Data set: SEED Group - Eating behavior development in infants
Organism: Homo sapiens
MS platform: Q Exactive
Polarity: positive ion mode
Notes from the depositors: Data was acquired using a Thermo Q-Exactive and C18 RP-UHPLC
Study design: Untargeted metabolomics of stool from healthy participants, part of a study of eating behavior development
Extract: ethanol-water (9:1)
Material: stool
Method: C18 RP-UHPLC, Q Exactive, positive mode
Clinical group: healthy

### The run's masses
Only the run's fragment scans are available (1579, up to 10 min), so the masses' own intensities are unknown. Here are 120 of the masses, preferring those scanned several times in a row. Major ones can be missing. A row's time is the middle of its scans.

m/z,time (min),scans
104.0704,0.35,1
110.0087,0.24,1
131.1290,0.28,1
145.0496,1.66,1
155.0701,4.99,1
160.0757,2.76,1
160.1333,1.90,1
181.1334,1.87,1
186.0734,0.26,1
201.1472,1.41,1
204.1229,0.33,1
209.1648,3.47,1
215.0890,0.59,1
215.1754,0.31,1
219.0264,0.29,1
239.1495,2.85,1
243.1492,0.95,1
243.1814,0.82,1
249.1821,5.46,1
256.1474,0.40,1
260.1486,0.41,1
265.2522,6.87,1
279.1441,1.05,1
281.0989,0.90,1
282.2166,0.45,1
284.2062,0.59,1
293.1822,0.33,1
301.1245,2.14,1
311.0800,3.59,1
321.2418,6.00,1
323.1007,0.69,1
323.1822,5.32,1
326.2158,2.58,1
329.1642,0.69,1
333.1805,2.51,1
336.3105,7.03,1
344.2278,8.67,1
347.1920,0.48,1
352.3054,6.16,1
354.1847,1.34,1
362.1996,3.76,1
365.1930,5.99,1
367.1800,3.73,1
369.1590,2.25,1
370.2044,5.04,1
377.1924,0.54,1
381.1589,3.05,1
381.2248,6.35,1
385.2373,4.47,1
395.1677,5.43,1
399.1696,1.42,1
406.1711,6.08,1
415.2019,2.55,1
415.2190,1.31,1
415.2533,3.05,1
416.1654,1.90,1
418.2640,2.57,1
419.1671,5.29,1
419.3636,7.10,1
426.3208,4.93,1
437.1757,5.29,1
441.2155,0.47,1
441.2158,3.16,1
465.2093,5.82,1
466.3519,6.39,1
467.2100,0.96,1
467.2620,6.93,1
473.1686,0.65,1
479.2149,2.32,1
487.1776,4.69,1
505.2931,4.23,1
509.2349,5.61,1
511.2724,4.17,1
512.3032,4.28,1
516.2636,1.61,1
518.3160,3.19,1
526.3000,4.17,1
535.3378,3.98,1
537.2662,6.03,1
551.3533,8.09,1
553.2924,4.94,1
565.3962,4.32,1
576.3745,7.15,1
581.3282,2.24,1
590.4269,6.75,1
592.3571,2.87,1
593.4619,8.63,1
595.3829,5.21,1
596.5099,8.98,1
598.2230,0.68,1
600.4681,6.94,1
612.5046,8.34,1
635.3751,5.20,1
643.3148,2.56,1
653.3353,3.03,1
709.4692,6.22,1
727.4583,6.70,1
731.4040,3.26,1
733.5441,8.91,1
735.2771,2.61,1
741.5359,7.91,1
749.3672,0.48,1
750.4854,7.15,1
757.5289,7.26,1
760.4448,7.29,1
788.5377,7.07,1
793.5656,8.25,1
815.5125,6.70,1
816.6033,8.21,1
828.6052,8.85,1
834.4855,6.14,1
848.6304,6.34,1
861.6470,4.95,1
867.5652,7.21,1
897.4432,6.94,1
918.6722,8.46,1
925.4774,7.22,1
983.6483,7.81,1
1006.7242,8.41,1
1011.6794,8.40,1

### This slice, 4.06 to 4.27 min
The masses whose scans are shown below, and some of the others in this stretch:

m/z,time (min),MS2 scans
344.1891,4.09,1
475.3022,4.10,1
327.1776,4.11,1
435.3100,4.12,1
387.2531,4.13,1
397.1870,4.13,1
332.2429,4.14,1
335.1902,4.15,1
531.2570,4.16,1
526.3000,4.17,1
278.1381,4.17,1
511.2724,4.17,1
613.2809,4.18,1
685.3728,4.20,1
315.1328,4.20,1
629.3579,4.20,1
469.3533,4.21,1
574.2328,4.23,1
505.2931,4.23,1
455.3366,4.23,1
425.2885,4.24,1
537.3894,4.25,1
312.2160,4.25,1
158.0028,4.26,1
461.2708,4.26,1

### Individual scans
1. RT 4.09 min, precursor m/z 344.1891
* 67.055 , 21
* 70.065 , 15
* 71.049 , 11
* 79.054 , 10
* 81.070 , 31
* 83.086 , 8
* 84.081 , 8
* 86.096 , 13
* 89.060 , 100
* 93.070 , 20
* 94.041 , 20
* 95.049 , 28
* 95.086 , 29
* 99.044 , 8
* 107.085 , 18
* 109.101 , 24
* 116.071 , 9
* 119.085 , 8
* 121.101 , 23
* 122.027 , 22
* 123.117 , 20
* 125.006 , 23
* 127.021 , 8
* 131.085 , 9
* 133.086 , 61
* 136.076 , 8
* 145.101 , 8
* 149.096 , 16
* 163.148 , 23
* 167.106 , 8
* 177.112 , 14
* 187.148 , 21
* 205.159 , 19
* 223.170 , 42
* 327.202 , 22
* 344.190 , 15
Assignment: Best ion formula, uncertain: C17H30NO4S+. Confidence 0.76.
Peak assignments:
67.055 C5H7+
70.065 C4H8N+
71.049 C4H7O+
79.054 C6H7+
81.070 C6H9+
83.086 C6H11+
84.081 C5H10N+
86.096 C5H12N+
93.070 C7H9+
94.041 C6H6O+•
95.049 C6H7O+
95.086 C7H11+
99.044 C5H7O2+
107.085 C8H11+
109.101 C8H13+
116.071 C5H10NO2+
119.085 C9H11+
121.101 C9H13+
122.027 C3H8NO2S+
123.117 C9H15+
125.006 C6H5OS+
127.021 C6H7OS+
131.085 C10H11+
136.076 C8H10NO+
145.101 C11H13+
149.096 C10H13O+
163.148 C12H19+
167.106 C10H15O2+
187.148 C14H19+
205.159 C14H21O+
223.170 C14H23O2+
344.190 C17H30NO4S+ precursor

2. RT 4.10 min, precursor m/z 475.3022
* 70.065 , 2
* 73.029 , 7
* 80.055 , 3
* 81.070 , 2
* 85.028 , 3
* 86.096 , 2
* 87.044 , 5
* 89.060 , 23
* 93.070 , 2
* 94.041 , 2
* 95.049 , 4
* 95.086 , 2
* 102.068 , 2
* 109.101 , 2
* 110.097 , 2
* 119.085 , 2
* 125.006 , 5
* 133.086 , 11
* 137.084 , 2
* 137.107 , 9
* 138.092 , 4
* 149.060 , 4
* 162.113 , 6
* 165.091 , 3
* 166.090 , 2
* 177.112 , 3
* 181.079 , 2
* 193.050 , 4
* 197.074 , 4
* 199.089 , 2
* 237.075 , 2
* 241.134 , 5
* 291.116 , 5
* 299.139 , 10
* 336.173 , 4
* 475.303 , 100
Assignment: Best ion formula, uncertain: C23H43N2O8+. A better scan would help confirm this. Confidence 0.73.
Peak assignments:
70.065 C4H8N+
73.029 C3H5O2+
81.070 C6H9+
85.028 C4H5O2+
86.096 C5H12N+
87.044 C4H7O2+
89.060 C4H9O2+
93.070 C7H9+
95.049 C6H7O+
95.086 C7H11+
109.101 C8H13+
110.097 C7H12N+
119.085 C9H11+
137.107 C8H13N2+
138.092 C8H12NO+
149.060 C9H9O2+
162.113 C7H16NO3+
165.091 C10H13O2+
177.112 C8H17O4+
193.050 C10H9O4+
237.075 C12H13O5+
241.134 C15H17N2O+
475.303 C23H43N2O8+ precursor

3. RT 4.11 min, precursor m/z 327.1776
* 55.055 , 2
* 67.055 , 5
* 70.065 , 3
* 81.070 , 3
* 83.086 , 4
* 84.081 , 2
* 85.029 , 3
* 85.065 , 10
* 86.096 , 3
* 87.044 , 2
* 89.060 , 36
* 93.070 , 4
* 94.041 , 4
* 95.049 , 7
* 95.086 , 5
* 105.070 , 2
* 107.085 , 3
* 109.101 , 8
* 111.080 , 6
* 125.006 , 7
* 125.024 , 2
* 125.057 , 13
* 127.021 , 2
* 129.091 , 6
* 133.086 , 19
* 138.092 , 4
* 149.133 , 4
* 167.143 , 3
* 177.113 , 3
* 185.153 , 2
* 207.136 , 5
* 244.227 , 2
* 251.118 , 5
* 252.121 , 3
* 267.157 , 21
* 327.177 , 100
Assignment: C15H28NaO6+; most likely C15H28O6 as [M+Na]+. No structure assigned. Confidence 0.76.
Peak assignments:
55.055 C4H7+
67.055 C5H7+
81.070 C6H9+
83.086 C6H11+
85.029 C4H5O2+
85.065 C5H9O+
87.044 C4H7O2+
89.060 C4H9O2+
93.070 C7H9+
94.041 C6H6O+•
95.049 C6H7O+
95.086 C7H11+
105.070 C8H9+
107.085 C8H11+
109.101 C8H13+
111.080 C7H11O+
125.024 C6H5O3+
125.057 C5H10NaO2+
129.091 C7H13O2+
149.133 C11H17+
167.143 C11H19O+
177.113 C8H17O4+
185.153 C11H21O2+
207.136 C11H20NaO2+
267.157 C13H24NaO4+
327.177 C15H28NaO6+ precursor

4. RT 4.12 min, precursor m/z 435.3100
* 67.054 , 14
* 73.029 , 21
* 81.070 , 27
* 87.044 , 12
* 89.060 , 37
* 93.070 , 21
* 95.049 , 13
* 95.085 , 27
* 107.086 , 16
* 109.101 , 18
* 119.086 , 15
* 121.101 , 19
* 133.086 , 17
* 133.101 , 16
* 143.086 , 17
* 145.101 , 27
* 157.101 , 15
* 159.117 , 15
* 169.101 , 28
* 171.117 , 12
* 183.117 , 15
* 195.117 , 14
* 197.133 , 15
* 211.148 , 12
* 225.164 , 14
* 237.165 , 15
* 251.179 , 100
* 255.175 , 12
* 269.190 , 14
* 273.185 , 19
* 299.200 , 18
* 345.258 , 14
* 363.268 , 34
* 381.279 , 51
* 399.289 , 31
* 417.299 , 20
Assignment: Best ion formula, uncertain: C26H43O5+. Confidence 0.82.
Peak assignments:
67.054 C5H7+
73.029 C3H5O2+
81.070 C6H9+
87.044 C4H7O2+
93.070 C7H9+
95.049 C6H7O+
95.085 C7H11+
107.086 C8H11+
109.101 C8H13+
119.086 C9H11+
121.101 C9H13+
143.086 C11H11+
145.101 C11H13+
157.101 C12H13+
159.117 C12H15+
169.101 C13H13+
171.117 C13H15+
183.117 C14H15+
195.117 C15H15+
197.133 C15H17+
211.148 C16H19+
225.164 C17H21+
237.165 C18H21+
273.185 C18H25O2+
345.258 C26H33+
363.268 C26H35O+
381.279 C26H37O2+
399.289 C26H39O3+
417.299 C26H41O4+

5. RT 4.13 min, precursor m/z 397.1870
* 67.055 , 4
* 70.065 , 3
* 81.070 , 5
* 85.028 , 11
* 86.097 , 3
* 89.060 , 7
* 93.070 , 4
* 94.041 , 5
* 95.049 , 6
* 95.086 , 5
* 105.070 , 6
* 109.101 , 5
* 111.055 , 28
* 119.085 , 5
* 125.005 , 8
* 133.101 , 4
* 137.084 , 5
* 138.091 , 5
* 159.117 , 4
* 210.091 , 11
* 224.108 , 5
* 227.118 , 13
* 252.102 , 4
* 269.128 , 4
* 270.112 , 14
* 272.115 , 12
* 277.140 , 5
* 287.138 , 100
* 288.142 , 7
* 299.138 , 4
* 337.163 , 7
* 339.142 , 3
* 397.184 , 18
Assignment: Best ion formula, uncertain: C21H25N4O4+. Confidence 0.55.
Candidates for C21H24N4O4 [M+H]+, with the chance of each:
CC(c1nc(C2CC2)no1)N1CCC(C(=O)c2ccc3c(c2)NC(=O)CO3)CC1, p=0.15
COc1ccc(C(=O)NC2=CC(COc3cccnc3N)=CN(C)C2)c(OC)c1, p=0.05
none of these, p=0.80
Peak assignments:
81.070 C6H9+
85.028 C4H5O2+
93.070 C7H9+
95.049 C6H7O+
95.086 C7H11+
105.070 C8H9+
109.101 C8H13+
111.055 C5H7N2O+
119.085 C9H11+
138.091 C8H12NO+
210.091 C14H12NO+
227.118 C14H15N2O+
252.102 C16H14NO2+
269.128 C16H17N2O2+
270.112 C16H16NO3+
272.115 C15H16N2O3+•
287.138 C16H19N2O3+
397.184 C21H25N4O4+ precursor

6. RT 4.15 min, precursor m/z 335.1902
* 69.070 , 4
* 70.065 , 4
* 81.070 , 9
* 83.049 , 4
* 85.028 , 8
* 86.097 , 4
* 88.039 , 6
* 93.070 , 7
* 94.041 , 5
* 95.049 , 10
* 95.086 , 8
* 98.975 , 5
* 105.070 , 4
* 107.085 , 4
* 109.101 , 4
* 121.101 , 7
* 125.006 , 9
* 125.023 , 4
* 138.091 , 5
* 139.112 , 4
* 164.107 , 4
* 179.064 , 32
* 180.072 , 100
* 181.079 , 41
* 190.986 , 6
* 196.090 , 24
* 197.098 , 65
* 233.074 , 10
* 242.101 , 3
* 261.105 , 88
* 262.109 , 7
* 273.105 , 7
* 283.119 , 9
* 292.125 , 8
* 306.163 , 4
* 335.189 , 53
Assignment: Candidate ion formulas, none certain: C17H27N4OS+ 0.72. If right, neutral C17H26N4OS, [M+H]+. Under C17H27N4OS+: fragment formulas: 261.105 C14H17N2OS+, 233.074 C12H13N2OS+, 196.090 C9H14N3S+, 181.079 C9H13N2S+, 179.064 C9H11N2S+, 139.112 C9H15O+, 138.091 C8H12NO+, 125.006 C6H5OS+, 121.101 C9H13+, 95.086 C7H11+, 95.049 C6H7O+, 93.070 C7H9+, 81.070 C6H9+.

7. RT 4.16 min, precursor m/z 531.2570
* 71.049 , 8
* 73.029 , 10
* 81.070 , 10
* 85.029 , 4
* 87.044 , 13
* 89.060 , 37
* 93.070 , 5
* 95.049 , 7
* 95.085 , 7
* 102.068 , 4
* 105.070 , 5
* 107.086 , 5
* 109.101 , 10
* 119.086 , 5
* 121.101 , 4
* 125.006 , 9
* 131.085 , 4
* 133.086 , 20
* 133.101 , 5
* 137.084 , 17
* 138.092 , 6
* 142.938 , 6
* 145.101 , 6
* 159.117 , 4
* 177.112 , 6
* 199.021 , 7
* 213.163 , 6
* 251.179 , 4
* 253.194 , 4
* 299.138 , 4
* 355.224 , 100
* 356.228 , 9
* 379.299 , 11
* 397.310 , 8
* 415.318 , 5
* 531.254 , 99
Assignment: C27H40NaO9+; most likely C27H40O9 as [M+Na]+. No structure assigned. Confidence 0.89.
Candidates for C27H40O9 [M+Na]+, with the chance of each:
CC12CCC(O)CC1=CCC1C2CCC2(C)C(C(=O)COC3OC(C(=O)O)C(O)C(O)C3O)CCC12, p=0.39
CC(=O)C1(O)CCC2C3CCC4CC(OC5OC(C(=O)O)C(O)C(O)C5O)=CCC4(C)C3CCC21C, p=0.04
none of these, p=0.57
Peak assignments:
71.049 C4H7O+
73.029 C3H5O2+
81.070 C6H9+
85.029 C4H5O2+
87.044 C4H7O2+
89.060 C4H9O2+
93.070 C7H9+
95.049 C6H7O+
95.085 C7H11+
105.070 C8H9+
107.086 C8H11+
109.101 C8H13+
119.086 C9H11+
121.101 C9H13+
131.085 C10H11+
145.101 C11H13+
159.117 C12H15+
177.112 C8H17O4+
199.021 C6H8NaO6+
213.163 C16H21+
251.179 C19H23+
355.224 C21H32NaO3+
531.254 C27H40NaO9+ precursor

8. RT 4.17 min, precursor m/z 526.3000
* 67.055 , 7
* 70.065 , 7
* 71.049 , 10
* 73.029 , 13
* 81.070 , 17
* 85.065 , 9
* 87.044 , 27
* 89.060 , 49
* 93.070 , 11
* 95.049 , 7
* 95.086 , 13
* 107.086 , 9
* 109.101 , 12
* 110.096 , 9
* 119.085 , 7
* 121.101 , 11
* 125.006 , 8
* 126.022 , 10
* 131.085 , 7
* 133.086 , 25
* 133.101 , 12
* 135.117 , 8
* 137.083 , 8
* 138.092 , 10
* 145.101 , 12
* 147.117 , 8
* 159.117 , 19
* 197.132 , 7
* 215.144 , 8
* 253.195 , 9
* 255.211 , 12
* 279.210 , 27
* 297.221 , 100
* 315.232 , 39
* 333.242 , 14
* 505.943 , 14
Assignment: Comes out with scan 7, and the two masses fit one molecule, C27H40O9, as [M+Na]+ there and [M+NH4]+ here. The ion is then C27H44NO9+.
Peak assignments:
67.055 C5H7+
71.049 C4H7O+
73.029 C3H5O2+
81.070 C6H9+
85.065 C5H9O+
87.044 C4H7O2+
89.060 C4H9O2+
93.070 C7H9+
95.049 C6H7O+
95.086 C7H11+
107.086 C8H11+
109.101 C8H13+
119.085 C9H11+
121.101 C9H13+
131.085 C10H11+
135.117 C10H15+
145.101 C11H13+
147.117 C11H15+
159.117 C12H15+
197.132 C15H17+
215.144 C15H19O+
253.195 C19H25+
255.211 C19H27+
279.210 C21H27+
297.221 C21H29O+
315.232 C21H31O2+
333.242 C21H33O3+

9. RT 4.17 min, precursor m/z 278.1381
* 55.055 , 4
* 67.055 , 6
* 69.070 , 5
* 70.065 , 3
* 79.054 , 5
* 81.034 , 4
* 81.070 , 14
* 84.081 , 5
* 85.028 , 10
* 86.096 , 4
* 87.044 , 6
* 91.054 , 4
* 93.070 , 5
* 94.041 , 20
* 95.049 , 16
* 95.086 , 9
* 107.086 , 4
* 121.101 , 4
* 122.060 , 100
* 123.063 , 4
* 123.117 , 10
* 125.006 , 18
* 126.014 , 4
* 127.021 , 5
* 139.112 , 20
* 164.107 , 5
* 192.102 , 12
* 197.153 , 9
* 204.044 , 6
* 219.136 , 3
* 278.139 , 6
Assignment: Ion formula C15H20NO4+; adduct and structure open. Confidence 0.99.
Peak assignments:
67.055 C5H7+
69.070 C5H9+
79.054 C6H7+
81.034 C5H5O+
81.070 C6H9+
84.081 C5H10N+
85.028 C4H5O2+
86.096 C5H12N+
87.044 C4H7O2+
93.070 C7H9+
94.041 C6H6O+•
95.049 C6H7O+
95.086 C7H11+
121.101 C9H13+
122.060 C7H8NO+
123.117 C9H15+
139.112 C9H15O+
164.107 C10H14NO+
192.102 C11H14NO2+
278.139 C15H20NO4+ precursor

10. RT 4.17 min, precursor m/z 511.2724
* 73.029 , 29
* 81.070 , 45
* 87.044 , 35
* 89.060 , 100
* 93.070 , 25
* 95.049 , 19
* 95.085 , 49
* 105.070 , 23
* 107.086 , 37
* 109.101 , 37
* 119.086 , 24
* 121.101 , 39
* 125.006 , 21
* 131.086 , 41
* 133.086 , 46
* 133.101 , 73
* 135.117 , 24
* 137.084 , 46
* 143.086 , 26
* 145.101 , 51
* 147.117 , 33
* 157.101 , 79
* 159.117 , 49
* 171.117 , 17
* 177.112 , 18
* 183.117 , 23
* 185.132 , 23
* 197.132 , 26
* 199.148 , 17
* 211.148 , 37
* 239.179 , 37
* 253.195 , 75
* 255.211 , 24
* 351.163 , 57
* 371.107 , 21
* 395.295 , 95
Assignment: Fragments with one fitting formula: 171.117 C13H15+, 159.117 C12H15+, 157.101 C12H13+, 147.117 C11H15+, 145.101 C11H13+, 143.086 C11H11+, 135.117 C10H15+, 131.086 C10H11+, 121.101 C9H13+, 119.086 C9H11+, 109.101 C8H13+, 107.086 C8H11+, 105.070 C8H9+, 95.085 C7H11+, 95.049 C6H7O+, 93.070 C7H9+, 89.060 C4H9O2+, 87.044 C4H7O2+, 81.070 C6H9+, 73.029 C3H5O2+.

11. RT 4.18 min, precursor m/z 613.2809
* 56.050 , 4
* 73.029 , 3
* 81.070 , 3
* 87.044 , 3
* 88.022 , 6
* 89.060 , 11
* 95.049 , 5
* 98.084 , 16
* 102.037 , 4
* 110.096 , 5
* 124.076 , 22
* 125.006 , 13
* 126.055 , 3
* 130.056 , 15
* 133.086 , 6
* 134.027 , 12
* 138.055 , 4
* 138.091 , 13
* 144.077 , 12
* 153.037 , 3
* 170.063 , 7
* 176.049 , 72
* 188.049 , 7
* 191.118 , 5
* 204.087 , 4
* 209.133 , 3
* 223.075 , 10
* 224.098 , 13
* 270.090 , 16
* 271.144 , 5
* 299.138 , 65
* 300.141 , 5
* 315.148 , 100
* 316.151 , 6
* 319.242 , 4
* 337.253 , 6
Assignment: Fragments with one fitting formula: 144.077 C5H10N3O2+, 138.091 C8H12NO+, 124.076 C7H10NO+, 89.060 C4H9O2+.

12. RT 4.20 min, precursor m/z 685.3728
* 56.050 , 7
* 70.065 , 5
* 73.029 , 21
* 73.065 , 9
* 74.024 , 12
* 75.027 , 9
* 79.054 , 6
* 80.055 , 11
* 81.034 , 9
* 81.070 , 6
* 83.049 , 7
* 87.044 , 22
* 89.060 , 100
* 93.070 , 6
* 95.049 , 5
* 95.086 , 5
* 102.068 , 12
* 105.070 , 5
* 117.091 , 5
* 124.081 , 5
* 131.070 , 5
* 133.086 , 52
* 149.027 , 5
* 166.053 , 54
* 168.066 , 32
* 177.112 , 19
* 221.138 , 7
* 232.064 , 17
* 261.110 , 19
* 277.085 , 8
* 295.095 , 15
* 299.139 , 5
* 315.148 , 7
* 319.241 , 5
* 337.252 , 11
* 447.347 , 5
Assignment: Fragments with one fitting formula: 168.066 C8H10NO3+, 105.070 C8H9+, 95.049 C6H7O+, 93.070 C7H9+, 89.060 C4H9O2+, 87.044 C4H7O2+, 83.049 C5H7O+, 81.070 C6H9+, 81.034 C5H5O+, 79.054 C6H7+, 74.024 C2H4NO2+, 73.065 C4H9O+, 73.029 C3H5O2+, 56.050 C3H6N+.

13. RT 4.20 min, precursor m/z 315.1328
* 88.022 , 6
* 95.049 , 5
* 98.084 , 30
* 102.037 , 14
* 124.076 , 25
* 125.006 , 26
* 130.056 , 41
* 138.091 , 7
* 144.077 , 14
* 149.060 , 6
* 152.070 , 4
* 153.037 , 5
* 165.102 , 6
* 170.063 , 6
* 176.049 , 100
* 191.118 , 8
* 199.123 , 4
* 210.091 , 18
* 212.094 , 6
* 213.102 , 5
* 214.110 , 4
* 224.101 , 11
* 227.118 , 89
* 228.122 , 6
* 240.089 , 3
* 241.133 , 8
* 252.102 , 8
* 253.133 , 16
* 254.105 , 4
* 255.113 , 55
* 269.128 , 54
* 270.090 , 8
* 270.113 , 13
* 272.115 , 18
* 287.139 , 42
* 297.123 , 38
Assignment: C17H19N2O4+; most likely C17H18N2O4 as [M+H]+. No structure assigned. A better scan would help confirm this. Confidence 0.78.
Candidates for C17H18N2O4 [M+H]+, with the chance of each:
C=CC1=C(C)C(=O)NC1=Cc1[nH]c(C=O)c(CCC(=O)O)c1C, p=0.15
C=CC1=C(C)C(=Cc2[nH]c(C=O)c(CCC(=O)O)c2C)NC1=O, p=0.07
none of these, p=0.78
Peak assignments:
95.049 C6H7O+
124.076 C7H10NO+
138.091 C8H12NO+
149.060 C9H9O2+
165.102 C9H13N2O+
191.118 C11H15N2O+
210.091 C14H12NO+
213.102 C13H13N2O+
227.118 C14H15N2O+
241.133 C15H17N2O+
252.102 C16H14NO2+
253.133 C16H17N2O+
255.113 C15H15N2O2+
269.128 C16H17N2O2+
270.113 C16H16NO3+
272.115 C15H16N2O3+•
287.139 C16H19N2O3+
297.123 C17H17N2O3+

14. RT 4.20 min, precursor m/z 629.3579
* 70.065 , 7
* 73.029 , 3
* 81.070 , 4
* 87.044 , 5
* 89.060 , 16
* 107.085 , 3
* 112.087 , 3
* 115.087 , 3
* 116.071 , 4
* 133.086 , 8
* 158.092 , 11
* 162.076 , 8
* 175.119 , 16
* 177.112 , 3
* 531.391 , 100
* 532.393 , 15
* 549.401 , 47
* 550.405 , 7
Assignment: C30H53N4O8S+; most likely C30H52N4O8S as [M+H]+. No structure assigned. Confidence 0.95.
Peak assignments:
70.065 C4H8N+
87.044 C4H7O2+
116.071 C5H10NO2+
158.092 C6H12N3O2+
162.076 C6H12NO4+
175.119 C6H15N4O2+
531.391 C30H51N4O4+
549.401 C30H53N4O5+

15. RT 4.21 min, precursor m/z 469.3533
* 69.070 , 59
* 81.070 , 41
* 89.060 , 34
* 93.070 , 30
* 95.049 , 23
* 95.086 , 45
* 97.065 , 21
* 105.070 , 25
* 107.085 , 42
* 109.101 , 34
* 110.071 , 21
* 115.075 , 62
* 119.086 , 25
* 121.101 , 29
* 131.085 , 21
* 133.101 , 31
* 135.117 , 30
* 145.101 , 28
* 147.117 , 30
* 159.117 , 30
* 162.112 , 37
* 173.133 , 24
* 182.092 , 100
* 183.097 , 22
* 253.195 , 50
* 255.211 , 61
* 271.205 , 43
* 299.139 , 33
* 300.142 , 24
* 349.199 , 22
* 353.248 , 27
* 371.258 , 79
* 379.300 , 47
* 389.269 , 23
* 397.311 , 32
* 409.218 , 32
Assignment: C27H49O6+; most likely C27H48O6 as [M+H]+. No structure assigned. A better scan would help confirm this. Confidence 0.88.
Peak assignments:
69.070 C5H9+
81.070 C6H9+
93.070 C7H9+
95.049 C6H7O+
95.086 C7H11+
97.065 C6H9O+
105.070 C8H9+
107.085 C8H11+
109.101 C8H13+
115.075 C6H11O2+
119.086 C9H11+
121.101 C9H13+
131.085 C10H11+
135.117 C10H15+
145.101 C11H13+
147.117 C11H15+
159.117 C12H15+
173.133 C13H17+
253.195 C19H25+
255.211 C19H27+
353.248 C24H33O2+
371.258 C24H35O3+
379.300 C27H39O+
389.269 C24H37O4+
397.311 C27H41O2+

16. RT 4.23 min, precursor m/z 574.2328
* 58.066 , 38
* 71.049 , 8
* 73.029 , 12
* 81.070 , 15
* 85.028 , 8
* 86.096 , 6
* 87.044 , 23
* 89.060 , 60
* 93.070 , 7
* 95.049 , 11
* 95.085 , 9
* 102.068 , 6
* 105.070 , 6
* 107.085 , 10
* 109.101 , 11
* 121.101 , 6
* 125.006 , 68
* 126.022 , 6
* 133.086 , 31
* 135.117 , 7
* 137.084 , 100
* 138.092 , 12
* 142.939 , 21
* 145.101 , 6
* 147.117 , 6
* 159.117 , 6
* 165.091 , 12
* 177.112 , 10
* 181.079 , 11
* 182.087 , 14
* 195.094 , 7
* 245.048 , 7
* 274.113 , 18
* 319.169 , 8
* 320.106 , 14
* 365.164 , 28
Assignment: Fragments with one fitting formula: 165.091 C10H13O2+, 159.117 C12H15+, 147.117 C11H15+, 145.101 C11H13+, 138.092 C8H12NO+, 135.117 C10H15+, 121.101 C9H13+, 109.101 C8H13+, 107.085 C8H11+, 105.070 C8H9+, 95.085 C7H11+, 95.049 C6H7O+, 93.070 C7H9+, 89.060 C4H9O2+, 87.044 C4H7O2+, 86.096 C5H12N+, 85.028 C4H5O2+, 81.070 C6H9+, 73.029 C3H5O2+, 71.049 C4H7O+, 58.066 C3H8N+.

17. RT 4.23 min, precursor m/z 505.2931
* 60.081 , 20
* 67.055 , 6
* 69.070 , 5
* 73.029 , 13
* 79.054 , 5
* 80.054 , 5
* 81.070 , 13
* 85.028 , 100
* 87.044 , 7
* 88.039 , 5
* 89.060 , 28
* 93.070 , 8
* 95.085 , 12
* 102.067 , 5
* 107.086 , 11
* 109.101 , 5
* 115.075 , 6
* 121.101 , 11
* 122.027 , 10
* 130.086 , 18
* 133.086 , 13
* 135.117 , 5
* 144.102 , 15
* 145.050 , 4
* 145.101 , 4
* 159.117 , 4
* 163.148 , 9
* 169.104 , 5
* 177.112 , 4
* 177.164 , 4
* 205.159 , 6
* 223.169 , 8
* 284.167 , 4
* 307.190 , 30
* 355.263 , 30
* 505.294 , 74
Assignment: Fragments with one fitting formula: 163.148 C12H19+, 144.102 C7H14NO2+, 135.117 C10H15+, 130.086 C6H12NO2+, 121.101 C9H13+, 115.075 C6H11O2+, 107.086 C8H11+, 95.085 C7H11+, 93.070 C7H9+, 89.060 C4H9O2+, 88.039 C3H6NO2+, 87.044 C4H7O2+, 85.028 C4H5O2+, 81.070 C6H9+, 73.029 C3H5O2+, 69.070 C5H9+, 67.055 C5H7+, 60.081 C3H10N+.

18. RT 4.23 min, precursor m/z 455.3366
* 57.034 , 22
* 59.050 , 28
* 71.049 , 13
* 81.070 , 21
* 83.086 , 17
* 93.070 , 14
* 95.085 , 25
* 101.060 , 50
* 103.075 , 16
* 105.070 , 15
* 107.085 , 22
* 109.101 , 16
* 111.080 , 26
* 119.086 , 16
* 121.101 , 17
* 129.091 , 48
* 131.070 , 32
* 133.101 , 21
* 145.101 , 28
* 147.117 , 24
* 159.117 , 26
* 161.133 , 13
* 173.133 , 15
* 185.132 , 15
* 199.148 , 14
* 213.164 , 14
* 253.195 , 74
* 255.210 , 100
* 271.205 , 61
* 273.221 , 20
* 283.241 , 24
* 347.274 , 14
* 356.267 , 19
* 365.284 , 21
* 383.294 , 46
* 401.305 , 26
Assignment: Precursor loses 3 H2O to 401.305. Fragments with one fitting formula: 173.133 C13H17+, 161.133 C12H17+, 159.117 C12H15+, 147.117 C11H15+, 145.101 C11H13+, 131.070 C6H11O3+, 129.091 C7H13O2+, 121.101 C9H13+, 119.086 C9H11+, 111.080 C7H11O+, 109.101 C8H13+, 107.085 C8H11+, 105.070 C8H9+, 103.075 C5H11O2+, 101.060 C5H9O2+, 95.085 C7H11+, 93.070 C7H9+, 83.086 C6H11+, 81.070 C6H9+, 71.049 C4H7O+, 59.050 C3H7O+, 57.034 C3H5O+. Candidate ion formulas, none certain: C26H47O6+ 0.24.

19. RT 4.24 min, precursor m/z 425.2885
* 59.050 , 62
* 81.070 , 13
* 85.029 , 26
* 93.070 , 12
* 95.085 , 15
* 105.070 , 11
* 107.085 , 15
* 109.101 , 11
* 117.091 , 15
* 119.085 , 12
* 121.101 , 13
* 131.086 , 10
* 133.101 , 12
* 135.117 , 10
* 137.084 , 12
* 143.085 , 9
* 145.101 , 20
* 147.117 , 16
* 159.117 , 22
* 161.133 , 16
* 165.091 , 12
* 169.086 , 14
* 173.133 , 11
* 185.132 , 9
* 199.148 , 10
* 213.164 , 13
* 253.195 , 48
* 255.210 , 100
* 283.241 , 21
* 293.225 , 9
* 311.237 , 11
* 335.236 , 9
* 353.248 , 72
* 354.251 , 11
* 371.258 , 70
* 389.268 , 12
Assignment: C24H41O6+; most likely C24H40O6 as [M+H]+. No structure assigned. Confidence 0.91.
Peak assignments:
59.050 C3H7O+
81.070 C6H9+
85.029 C4H5O2+
93.070 C7H9+
95.085 C7H11+
105.070 C8H9+
107.085 C8H11+
109.101 C8H13+
117.091 C6H13O2+
119.085 C9H11+
121.101 C9H13+
131.086 C10H11+
135.117 C10H15+
143.085 C11H11+
145.101 C11H13+
147.117 C11H15+
159.117 C12H15+
161.133 C12H17+
165.091 C10H13O2+
169.086 C9H13O3+
173.133 C13H17+
185.132 C14H17+
199.148 C15H19+
213.164 C16H21+
283.241 C21H31+
293.225 C22H29+
311.237 C22H31O+
335.236 C24H31O+
353.248 C24H33O2+
371.258 C24H35O3+
389.268 C24H37O4+

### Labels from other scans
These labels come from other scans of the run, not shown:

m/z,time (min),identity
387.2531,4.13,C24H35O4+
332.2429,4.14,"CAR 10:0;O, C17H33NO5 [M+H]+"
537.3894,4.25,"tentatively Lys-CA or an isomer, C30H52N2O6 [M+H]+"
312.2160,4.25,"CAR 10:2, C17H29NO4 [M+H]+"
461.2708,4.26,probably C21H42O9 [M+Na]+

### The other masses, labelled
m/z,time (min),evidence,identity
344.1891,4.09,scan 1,tentatively C17H30NO4S+
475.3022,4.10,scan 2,tentatively C23H43N2O8+
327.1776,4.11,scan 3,probably C15H28O6 [M+Na]+
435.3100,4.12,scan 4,tentatively C26H43O5+
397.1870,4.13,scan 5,tentatively C21H25N4O4+
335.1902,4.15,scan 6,unassigned
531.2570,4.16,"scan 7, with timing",probably [M+Na]+ of the molecule that gives 526.3000 (C27H40O9)
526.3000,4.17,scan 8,probably C27H40O9 [M+NH4]+
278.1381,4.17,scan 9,C15H20NO4+
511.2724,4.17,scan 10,unassigned
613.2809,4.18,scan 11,unassigned
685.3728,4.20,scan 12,unassigned
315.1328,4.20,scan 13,probably C17H18N2O4 [M+H]+
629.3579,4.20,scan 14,probably C30H52N4O8S [M+H]+
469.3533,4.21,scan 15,probably C27H48O6 [M+H]+
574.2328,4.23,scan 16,unassigned
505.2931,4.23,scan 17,unassigned
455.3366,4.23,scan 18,unassigned
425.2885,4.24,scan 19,probably C24H40O6 [M+H]+
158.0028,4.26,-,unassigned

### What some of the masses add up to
- At 4.17 min, 2 masses probably come from one molecule, C27H40O9: 526.3000 [M+NH4]+ and 531.2570 [M+Na]+.